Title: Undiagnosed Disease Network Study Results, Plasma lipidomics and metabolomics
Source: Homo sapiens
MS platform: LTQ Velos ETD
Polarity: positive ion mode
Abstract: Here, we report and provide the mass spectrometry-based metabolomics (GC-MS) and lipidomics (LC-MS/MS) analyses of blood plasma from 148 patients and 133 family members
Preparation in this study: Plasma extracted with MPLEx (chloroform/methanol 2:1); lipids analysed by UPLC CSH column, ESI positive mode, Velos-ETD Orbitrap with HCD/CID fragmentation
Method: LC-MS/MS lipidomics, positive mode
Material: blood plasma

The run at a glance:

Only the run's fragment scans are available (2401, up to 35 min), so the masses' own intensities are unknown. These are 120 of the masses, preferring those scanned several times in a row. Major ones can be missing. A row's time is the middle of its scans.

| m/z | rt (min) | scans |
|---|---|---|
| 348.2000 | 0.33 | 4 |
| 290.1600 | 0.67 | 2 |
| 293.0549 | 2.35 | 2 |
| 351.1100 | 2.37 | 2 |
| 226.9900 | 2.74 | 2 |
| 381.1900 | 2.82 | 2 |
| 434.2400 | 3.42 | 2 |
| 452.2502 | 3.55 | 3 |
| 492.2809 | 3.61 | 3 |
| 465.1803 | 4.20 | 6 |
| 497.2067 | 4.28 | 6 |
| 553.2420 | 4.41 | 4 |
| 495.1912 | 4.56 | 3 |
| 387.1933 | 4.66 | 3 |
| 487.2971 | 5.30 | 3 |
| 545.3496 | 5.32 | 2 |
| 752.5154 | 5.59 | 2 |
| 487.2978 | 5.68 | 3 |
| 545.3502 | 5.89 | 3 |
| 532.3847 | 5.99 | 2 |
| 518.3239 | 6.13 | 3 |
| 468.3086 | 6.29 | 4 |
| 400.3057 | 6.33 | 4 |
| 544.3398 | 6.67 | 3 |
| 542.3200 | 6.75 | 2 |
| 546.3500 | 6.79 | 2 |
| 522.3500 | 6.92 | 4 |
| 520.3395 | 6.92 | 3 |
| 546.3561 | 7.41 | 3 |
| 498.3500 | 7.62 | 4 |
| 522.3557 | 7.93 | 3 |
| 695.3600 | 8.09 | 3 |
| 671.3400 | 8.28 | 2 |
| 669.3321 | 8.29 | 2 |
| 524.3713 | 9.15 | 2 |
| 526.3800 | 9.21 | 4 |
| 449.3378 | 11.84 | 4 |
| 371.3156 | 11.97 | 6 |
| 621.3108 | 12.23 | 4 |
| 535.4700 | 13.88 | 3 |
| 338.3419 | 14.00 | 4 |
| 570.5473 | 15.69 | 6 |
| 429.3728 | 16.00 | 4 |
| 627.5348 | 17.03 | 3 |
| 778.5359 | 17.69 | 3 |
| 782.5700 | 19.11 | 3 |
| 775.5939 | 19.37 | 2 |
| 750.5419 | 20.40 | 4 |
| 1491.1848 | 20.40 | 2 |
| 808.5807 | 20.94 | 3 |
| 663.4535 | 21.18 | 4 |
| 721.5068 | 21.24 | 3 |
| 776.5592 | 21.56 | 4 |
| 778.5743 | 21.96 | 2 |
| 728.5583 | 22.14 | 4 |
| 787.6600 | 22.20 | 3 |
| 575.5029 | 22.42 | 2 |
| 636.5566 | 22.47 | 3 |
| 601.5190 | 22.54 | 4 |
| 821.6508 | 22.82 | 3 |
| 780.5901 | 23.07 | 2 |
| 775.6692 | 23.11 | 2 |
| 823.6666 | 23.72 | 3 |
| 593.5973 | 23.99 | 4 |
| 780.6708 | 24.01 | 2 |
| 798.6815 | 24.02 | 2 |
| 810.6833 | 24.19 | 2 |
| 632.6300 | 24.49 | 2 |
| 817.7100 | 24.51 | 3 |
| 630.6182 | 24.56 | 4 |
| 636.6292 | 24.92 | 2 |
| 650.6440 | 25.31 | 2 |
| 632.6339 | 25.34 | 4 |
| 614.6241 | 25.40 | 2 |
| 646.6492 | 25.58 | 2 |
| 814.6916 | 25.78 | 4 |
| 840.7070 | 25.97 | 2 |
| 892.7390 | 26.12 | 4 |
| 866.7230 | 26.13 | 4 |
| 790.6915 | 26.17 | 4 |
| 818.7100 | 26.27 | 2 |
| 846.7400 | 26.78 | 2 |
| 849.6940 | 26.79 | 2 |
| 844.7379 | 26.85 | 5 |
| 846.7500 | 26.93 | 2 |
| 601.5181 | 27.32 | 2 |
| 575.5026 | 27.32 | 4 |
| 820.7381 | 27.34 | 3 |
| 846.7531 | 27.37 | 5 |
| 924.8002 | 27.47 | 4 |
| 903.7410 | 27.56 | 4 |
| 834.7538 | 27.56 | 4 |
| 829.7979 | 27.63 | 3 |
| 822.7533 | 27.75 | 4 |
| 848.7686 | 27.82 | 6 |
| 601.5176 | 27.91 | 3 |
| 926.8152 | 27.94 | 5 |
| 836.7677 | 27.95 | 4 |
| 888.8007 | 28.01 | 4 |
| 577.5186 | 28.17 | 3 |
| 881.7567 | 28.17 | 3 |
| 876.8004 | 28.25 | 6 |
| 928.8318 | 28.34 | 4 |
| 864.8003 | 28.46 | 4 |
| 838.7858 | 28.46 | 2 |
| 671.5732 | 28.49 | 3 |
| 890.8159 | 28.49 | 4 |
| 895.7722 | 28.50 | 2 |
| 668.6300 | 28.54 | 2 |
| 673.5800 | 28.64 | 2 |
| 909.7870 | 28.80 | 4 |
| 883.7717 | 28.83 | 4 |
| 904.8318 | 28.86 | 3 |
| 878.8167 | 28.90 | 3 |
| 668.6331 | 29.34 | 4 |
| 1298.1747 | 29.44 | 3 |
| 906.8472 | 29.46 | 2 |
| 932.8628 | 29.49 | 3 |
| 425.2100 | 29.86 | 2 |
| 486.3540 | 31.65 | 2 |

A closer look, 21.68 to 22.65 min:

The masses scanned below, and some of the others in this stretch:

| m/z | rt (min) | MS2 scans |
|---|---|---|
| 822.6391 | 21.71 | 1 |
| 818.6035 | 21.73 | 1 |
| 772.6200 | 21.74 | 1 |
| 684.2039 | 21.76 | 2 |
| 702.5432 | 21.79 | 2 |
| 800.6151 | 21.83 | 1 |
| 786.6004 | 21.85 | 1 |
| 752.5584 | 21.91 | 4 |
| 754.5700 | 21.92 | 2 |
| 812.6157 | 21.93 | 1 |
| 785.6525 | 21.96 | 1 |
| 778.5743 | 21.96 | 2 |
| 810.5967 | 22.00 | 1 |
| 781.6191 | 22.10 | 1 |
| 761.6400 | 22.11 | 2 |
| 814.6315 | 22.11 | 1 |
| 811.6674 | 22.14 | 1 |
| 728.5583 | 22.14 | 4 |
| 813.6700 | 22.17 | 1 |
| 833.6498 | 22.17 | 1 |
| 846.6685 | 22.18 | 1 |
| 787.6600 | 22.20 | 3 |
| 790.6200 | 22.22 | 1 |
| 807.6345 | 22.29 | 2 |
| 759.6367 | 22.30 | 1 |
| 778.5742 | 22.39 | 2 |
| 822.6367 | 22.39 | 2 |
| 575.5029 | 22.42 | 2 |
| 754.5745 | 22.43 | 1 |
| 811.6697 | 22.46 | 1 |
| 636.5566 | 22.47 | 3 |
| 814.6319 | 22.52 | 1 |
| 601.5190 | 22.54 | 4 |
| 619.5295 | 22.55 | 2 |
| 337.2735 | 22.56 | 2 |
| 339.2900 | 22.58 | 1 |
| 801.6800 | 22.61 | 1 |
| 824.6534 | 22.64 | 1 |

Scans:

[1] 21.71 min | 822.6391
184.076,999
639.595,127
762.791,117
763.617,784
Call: Tentative composition C48H89NO7P+. This scan alone may not settle the call.

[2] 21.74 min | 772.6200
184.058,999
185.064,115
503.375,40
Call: Tentative composition C44H87NO7P+. This scan alone may not settle the call.

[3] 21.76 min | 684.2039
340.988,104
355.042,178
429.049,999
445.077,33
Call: Likely siloxane background ion. This scan alone may not settle the call.

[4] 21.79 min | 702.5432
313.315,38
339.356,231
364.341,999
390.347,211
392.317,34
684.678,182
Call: Ion formula C39H77NO7P+; adduct and structure open. This scan alone may not settle the call. Much of the strong signal is not assigned to this ion.

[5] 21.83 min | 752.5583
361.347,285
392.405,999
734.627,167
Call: Tentative composition C43H79NO7P+. Much of the strong signal is not assigned to this ion.

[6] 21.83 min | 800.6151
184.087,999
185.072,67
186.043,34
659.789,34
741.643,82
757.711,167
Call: Tentative composition C45H87NO8P+. This scan alone may not settle the call.

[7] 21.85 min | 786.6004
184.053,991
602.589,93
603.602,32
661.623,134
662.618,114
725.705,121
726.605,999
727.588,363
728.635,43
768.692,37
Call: Tentative composition C44H85NO8P+.

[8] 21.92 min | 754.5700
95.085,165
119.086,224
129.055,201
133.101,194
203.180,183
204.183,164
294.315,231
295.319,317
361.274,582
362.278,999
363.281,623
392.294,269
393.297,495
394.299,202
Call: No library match. No confident formula. Small ions: 133.101 C10H13+, 129.055 C6H9O3+, 119.086 C9H11+, 95.085 C7H11+.

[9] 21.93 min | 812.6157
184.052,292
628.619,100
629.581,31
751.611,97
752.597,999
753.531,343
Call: A weak lead: PC 38:3, C46H86NO8P, [M+H]+. This scan alone may not settle the call.
Peak formulas, by exact mass:
  m/z 752.597 C44H83NO6P+

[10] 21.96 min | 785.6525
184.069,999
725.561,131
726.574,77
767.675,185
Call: Ion formula C45H90N2O6P+; adduct and structure open.

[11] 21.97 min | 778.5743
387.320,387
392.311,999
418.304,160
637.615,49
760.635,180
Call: Ion formula C45H81NO7P+; adduct and structure open. This scan alone may not settle the call.

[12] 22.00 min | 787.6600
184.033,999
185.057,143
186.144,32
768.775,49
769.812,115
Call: Tentative composition C45H90N2O6P+. The selected precursor is its M+2 isotope peak.

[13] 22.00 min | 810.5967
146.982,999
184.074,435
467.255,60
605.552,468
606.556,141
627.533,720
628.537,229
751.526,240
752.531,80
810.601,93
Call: Ion formula C44H86NNaO8P+; adduct and structure open. This scan alone may not settle the call.
Peak formulas, by exact mass:
  m/z 146.982 C2H5NaO4P+
  m/z 467.255 C23H41NaO6P+
  m/z 605.552 C39H73O4+
  m/z 751.526 C41H77NaO8P+
  m/z 810.601 C44H86NNaO8P+ precursor

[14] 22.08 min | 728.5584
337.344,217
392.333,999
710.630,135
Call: Likely formula C41H80NO8P ([M+H-H2O]+, ion C41H79NO7P+). Likely class: Glycerophospholipids.
Peak formulas, by exact mass:
  m/z 392.333 C28H42N+

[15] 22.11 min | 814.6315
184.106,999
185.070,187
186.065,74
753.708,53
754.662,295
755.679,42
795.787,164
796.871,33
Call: Ion formula C46H89NO8P+; adduct and structure open. This scan alone may not settle the call. Much of the strong signal is not assigned to this ion.

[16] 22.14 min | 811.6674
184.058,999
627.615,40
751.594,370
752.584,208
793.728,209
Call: Ion formula C47H92N2O6P+; adduct and structure open. This scan alone may not settle the call. Much of the strong signal is not assigned to this ion.

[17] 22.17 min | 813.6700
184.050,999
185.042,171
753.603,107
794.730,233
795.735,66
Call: A weak lead: SM 42:3;O2, C47H91N2O6P, [M+H]+. The selected precursor is its M+2 isotope peak.

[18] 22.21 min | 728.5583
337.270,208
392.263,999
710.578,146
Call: Tentative composition C41H79NO7P+. This scan alone may not settle the call.

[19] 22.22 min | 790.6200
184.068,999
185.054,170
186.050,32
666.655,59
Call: Tentative composition C47H84NO8+. This scan alone may not settle the call. Much of the strong signal is not assigned to this ion.

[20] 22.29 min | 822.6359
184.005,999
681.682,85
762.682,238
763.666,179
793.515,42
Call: Tentative composition C48H89NO7P+. This scan alone may not settle the call.

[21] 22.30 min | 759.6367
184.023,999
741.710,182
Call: Tentative composition C43H88N2O6P+. This scan alone may not settle the call.

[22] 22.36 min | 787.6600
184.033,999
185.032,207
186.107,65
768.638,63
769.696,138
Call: Tentative composition C45H90N2O6P+. The selected precursor is its M+2 isotope peak.

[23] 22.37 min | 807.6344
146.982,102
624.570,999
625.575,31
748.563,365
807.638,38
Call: A weak lead: SM 40:2;O2, C45H89N2O6P, [M+Na]+.
Peak formulas, by exact mass:
  m/z 146.982 C2H5NaO4P+
  m/z 748.563 C42H80NNaO6P+
  m/z 807.638 C45H89N2NaO6P+ precursor

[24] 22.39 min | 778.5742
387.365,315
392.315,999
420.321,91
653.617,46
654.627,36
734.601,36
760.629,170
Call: Tentative composition C45H81NO7P+.
Peak formulas, by exact mass:
  m/z 392.315 C24H42NO3+

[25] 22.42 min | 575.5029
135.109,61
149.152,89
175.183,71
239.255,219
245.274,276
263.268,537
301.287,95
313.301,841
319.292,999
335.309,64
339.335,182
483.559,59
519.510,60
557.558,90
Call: Ion formula C37H67O4+; adduct and structure open. This scan alone may not settle the call.

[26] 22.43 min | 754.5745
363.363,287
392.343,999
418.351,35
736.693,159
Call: Ion formula C43H81NO7P+; adduct and structure open. Likely class: Glycerophospholipids. This scan alone may not settle the call.
Peak formulas, by exact mass:
  m/z 363.363 C25H47O+

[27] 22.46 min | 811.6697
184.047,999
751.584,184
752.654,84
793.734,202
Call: Tentative composition C47H92N2O6P+. This scan alone may not settle the call.

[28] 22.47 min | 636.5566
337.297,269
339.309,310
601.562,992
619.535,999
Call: Tentative composition C39H74NO5+. This scan alone may not settle the call. Much of the strong signal is not assigned to this ion.

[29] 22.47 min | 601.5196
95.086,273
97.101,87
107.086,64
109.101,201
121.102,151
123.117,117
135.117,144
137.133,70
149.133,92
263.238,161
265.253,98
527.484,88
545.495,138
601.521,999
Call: Likely formula C39H70O5 ([M+H-H2O]+, ion C39H69O4+).
Peak formulas, by exact mass:
  m/z 95.086 C7H11+
  m/z 97.101 C7H13+
  m/z 107.086 C8H11+
  m/z 109.101 C8H13+
  m/z 121.102 C9H13+
  m/z 123.117 C9H15+
  m/z 135.117 C10H15+
  m/z 137.133 C10H17+
  m/z 149.133 C11H17+
  m/z 263.238 C18H31O+
  m/z 265.253 C18H33O+
  m/z 527.484 C36H63O2+
  m/z 545.495 C36H65O3+
  m/z 601.521 C39H69O4+ precursor

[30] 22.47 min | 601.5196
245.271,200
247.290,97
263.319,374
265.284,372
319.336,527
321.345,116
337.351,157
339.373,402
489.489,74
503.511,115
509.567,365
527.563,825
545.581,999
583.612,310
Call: Tentative composition C39H69O4+. This scan alone may not settle the call.

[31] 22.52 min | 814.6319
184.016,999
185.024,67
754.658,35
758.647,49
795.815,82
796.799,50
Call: Probably PC 38:2, C46H88NO8P, as [M+H]+.
Peak formulas, by exact mass:
  m/z 184.016 C7H7NO3P+

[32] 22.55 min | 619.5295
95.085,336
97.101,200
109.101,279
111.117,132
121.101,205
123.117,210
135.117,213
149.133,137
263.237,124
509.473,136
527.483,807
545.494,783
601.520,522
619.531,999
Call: Elutes with scan 29, and together they fit one molecule, C39H70O5, as [M+H-H2O]+ there and [M+H]+ here. So this ion is probably C39H71O5+.
Peak formulas, by exact mass:
  m/z 95.085 C7H11+
  m/z 97.101 C7H13+
  m/z 109.101 C8H13+
  m/z 111.117 C8H15+
  m/z 121.101 C9H13+
  m/z 123.117 C9H15+
  m/z 135.117 C10H15+
  m/z 149.133 C11H17+
  m/z 263.237 C18H31O+
  m/z 509.473 C36H61O+
  m/z 527.483 C36H63O2+
  m/z 545.494 C36H65O3+
  m/z 601.520 C39H69O4+
  m/z 619.531 C39H71O5+ precursor

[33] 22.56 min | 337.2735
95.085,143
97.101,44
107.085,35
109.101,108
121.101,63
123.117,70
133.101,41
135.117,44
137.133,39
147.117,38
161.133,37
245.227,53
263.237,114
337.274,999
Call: A weak lead: MG 18:2, C21H38O4, [M+H-H2O]+.
Peak formulas, by exact mass:
  m/z 95.085 C7H11+
  m/z 97.101 C7H13+
  m/z 107.085 C8H11+
  m/z 109.101 C8H13+
  m/z 121.101 C9H13+
  m/z 123.117 C9H15+
  m/z 133.101 C10H13+
  m/z 135.117 C10H15+
  m/z 137.133 C10H17+
  m/z 147.117 C11H15+
  m/z 161.133 C12H17+
  m/z 245.227 C18H29+
  m/z 263.237 C18H31O+
  m/z 337.274 C21H37O3+ precursor

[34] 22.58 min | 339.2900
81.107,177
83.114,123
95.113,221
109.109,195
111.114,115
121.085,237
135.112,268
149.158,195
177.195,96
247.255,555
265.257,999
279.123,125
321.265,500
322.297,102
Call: Tentative composition C21H39O3+. This scan alone may not settle the call.

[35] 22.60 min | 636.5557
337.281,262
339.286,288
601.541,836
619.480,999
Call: Appears at about the same time as scan 29, and together they fit one molecule, C39H70O5, as [M+H-H2O]+ there and [M+NH4]+ here. That would make the ion C39H74NO5+.

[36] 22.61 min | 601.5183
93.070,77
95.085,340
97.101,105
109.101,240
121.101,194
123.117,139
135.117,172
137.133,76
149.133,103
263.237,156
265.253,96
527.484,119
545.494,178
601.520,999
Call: Tentative composition C39H69O4+.
Peak formulas, by exact mass:
  m/z 93.070 C7H9+
  m/z 95.085 C7H11+
  m/z 97.101 C7H13+
  m/z 109.101 C8H13+
  m/z 121.101 C9H13+
  m/z 123.117 C9H15+
  m/z 135.117 C10H15+
  m/z 137.133 C10H17+
  m/z 149.133 C11H17+
  m/z 263.237 C18H31O+
  m/z 265.253 C18H33O+
  m/z 527.484 C36H63O2+
  m/z 545.494 C36H65O3+
  m/z 601.520 C39H69O4+ precursor

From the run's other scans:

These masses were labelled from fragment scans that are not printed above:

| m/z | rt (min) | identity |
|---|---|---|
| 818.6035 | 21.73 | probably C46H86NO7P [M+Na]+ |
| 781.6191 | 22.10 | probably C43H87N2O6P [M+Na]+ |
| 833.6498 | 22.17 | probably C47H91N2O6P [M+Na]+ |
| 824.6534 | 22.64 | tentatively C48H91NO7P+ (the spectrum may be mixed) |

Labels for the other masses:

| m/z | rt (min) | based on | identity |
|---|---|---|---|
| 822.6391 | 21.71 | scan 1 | tentatively C48H89NO7P+ |
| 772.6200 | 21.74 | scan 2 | tentatively C44H87NO7P+ |
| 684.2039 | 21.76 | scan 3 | probably a siloxane background ion |
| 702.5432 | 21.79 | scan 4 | probably C39H77NO7P+ (the spectrum may be mixed) |
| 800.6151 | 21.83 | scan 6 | tentatively C45H87NO8P+ |
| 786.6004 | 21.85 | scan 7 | tentatively C44H85NO8P+ |
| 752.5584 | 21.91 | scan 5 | tentatively C43H79NO7P+ (the spectrum may be mixed) |
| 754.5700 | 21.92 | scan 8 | not assigned |
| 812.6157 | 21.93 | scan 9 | tentatively PC 38:3, C46H86NO8P [M+H]+ |
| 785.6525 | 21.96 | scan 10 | probably C45H90N2O6P+ |
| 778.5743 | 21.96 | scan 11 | probably C45H81NO7P+ |
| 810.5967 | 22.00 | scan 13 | probably C44H86NNaO8P+ |
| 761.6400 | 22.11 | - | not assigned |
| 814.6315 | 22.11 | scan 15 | probably C46H89NO8P+ (the spectrum may be mixed) |
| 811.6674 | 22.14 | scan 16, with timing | probably [M+H]+ of the molecule that gives 833.6498 (C47H91N2O6P) |
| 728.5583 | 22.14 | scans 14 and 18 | probably C41H80NO8P [M+H-H2O]+ |
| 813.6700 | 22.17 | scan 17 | perhaps an isotope peak of C47H92N2O6P+ |
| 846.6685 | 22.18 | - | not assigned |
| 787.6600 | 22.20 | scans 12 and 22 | perhaps an isotope peak of C45H90N2O6P+ |
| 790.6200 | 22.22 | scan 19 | tentatively C47H84NO8+ (the spectrum may be mixed) |
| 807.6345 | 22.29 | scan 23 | tentatively SM 40:2;O2, C45H89N2O6P [M+Na]+ |
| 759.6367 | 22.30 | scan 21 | tentatively C43H88N2O6P+ |
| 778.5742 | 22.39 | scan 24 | tentatively C45H81NO7P+ |
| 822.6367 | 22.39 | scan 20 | tentatively C48H89NO7P+ |
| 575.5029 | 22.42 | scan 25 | probably C37H67O4+ |
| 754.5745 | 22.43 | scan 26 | probably C43H81NO7P+ |
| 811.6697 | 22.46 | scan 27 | tentatively C47H92N2O6P+ |
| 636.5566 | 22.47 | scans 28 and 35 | tentatively C39H74NO5+ (the spectrum may be mixed) |
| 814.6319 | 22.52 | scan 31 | likely PC 38:2, C46H88NO8P [M+H]+ |
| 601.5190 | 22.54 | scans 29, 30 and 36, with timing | probably [M+H-H2O]+ of the molecule that gives 619.5295 (C39H70O5) |
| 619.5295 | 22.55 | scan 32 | probably C39H70O5 [M+H]+ |
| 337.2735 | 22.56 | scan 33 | tentatively MG 18:2, C21H38O4 [M+H-H2O]+ |
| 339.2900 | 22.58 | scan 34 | tentatively C21H39O3+ |
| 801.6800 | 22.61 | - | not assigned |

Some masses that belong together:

- At 22.17 min, 2 masses probably come from one molecule, C47H91N2O6P: 833.6498 [M+Na]+ and 811.6674 [M+H]+.
- At 22.55 min, 2 masses probably come from one molecule, C39H70O5: 619.5295 [M+H]+ and 601.5190 [M+H-H2O]+.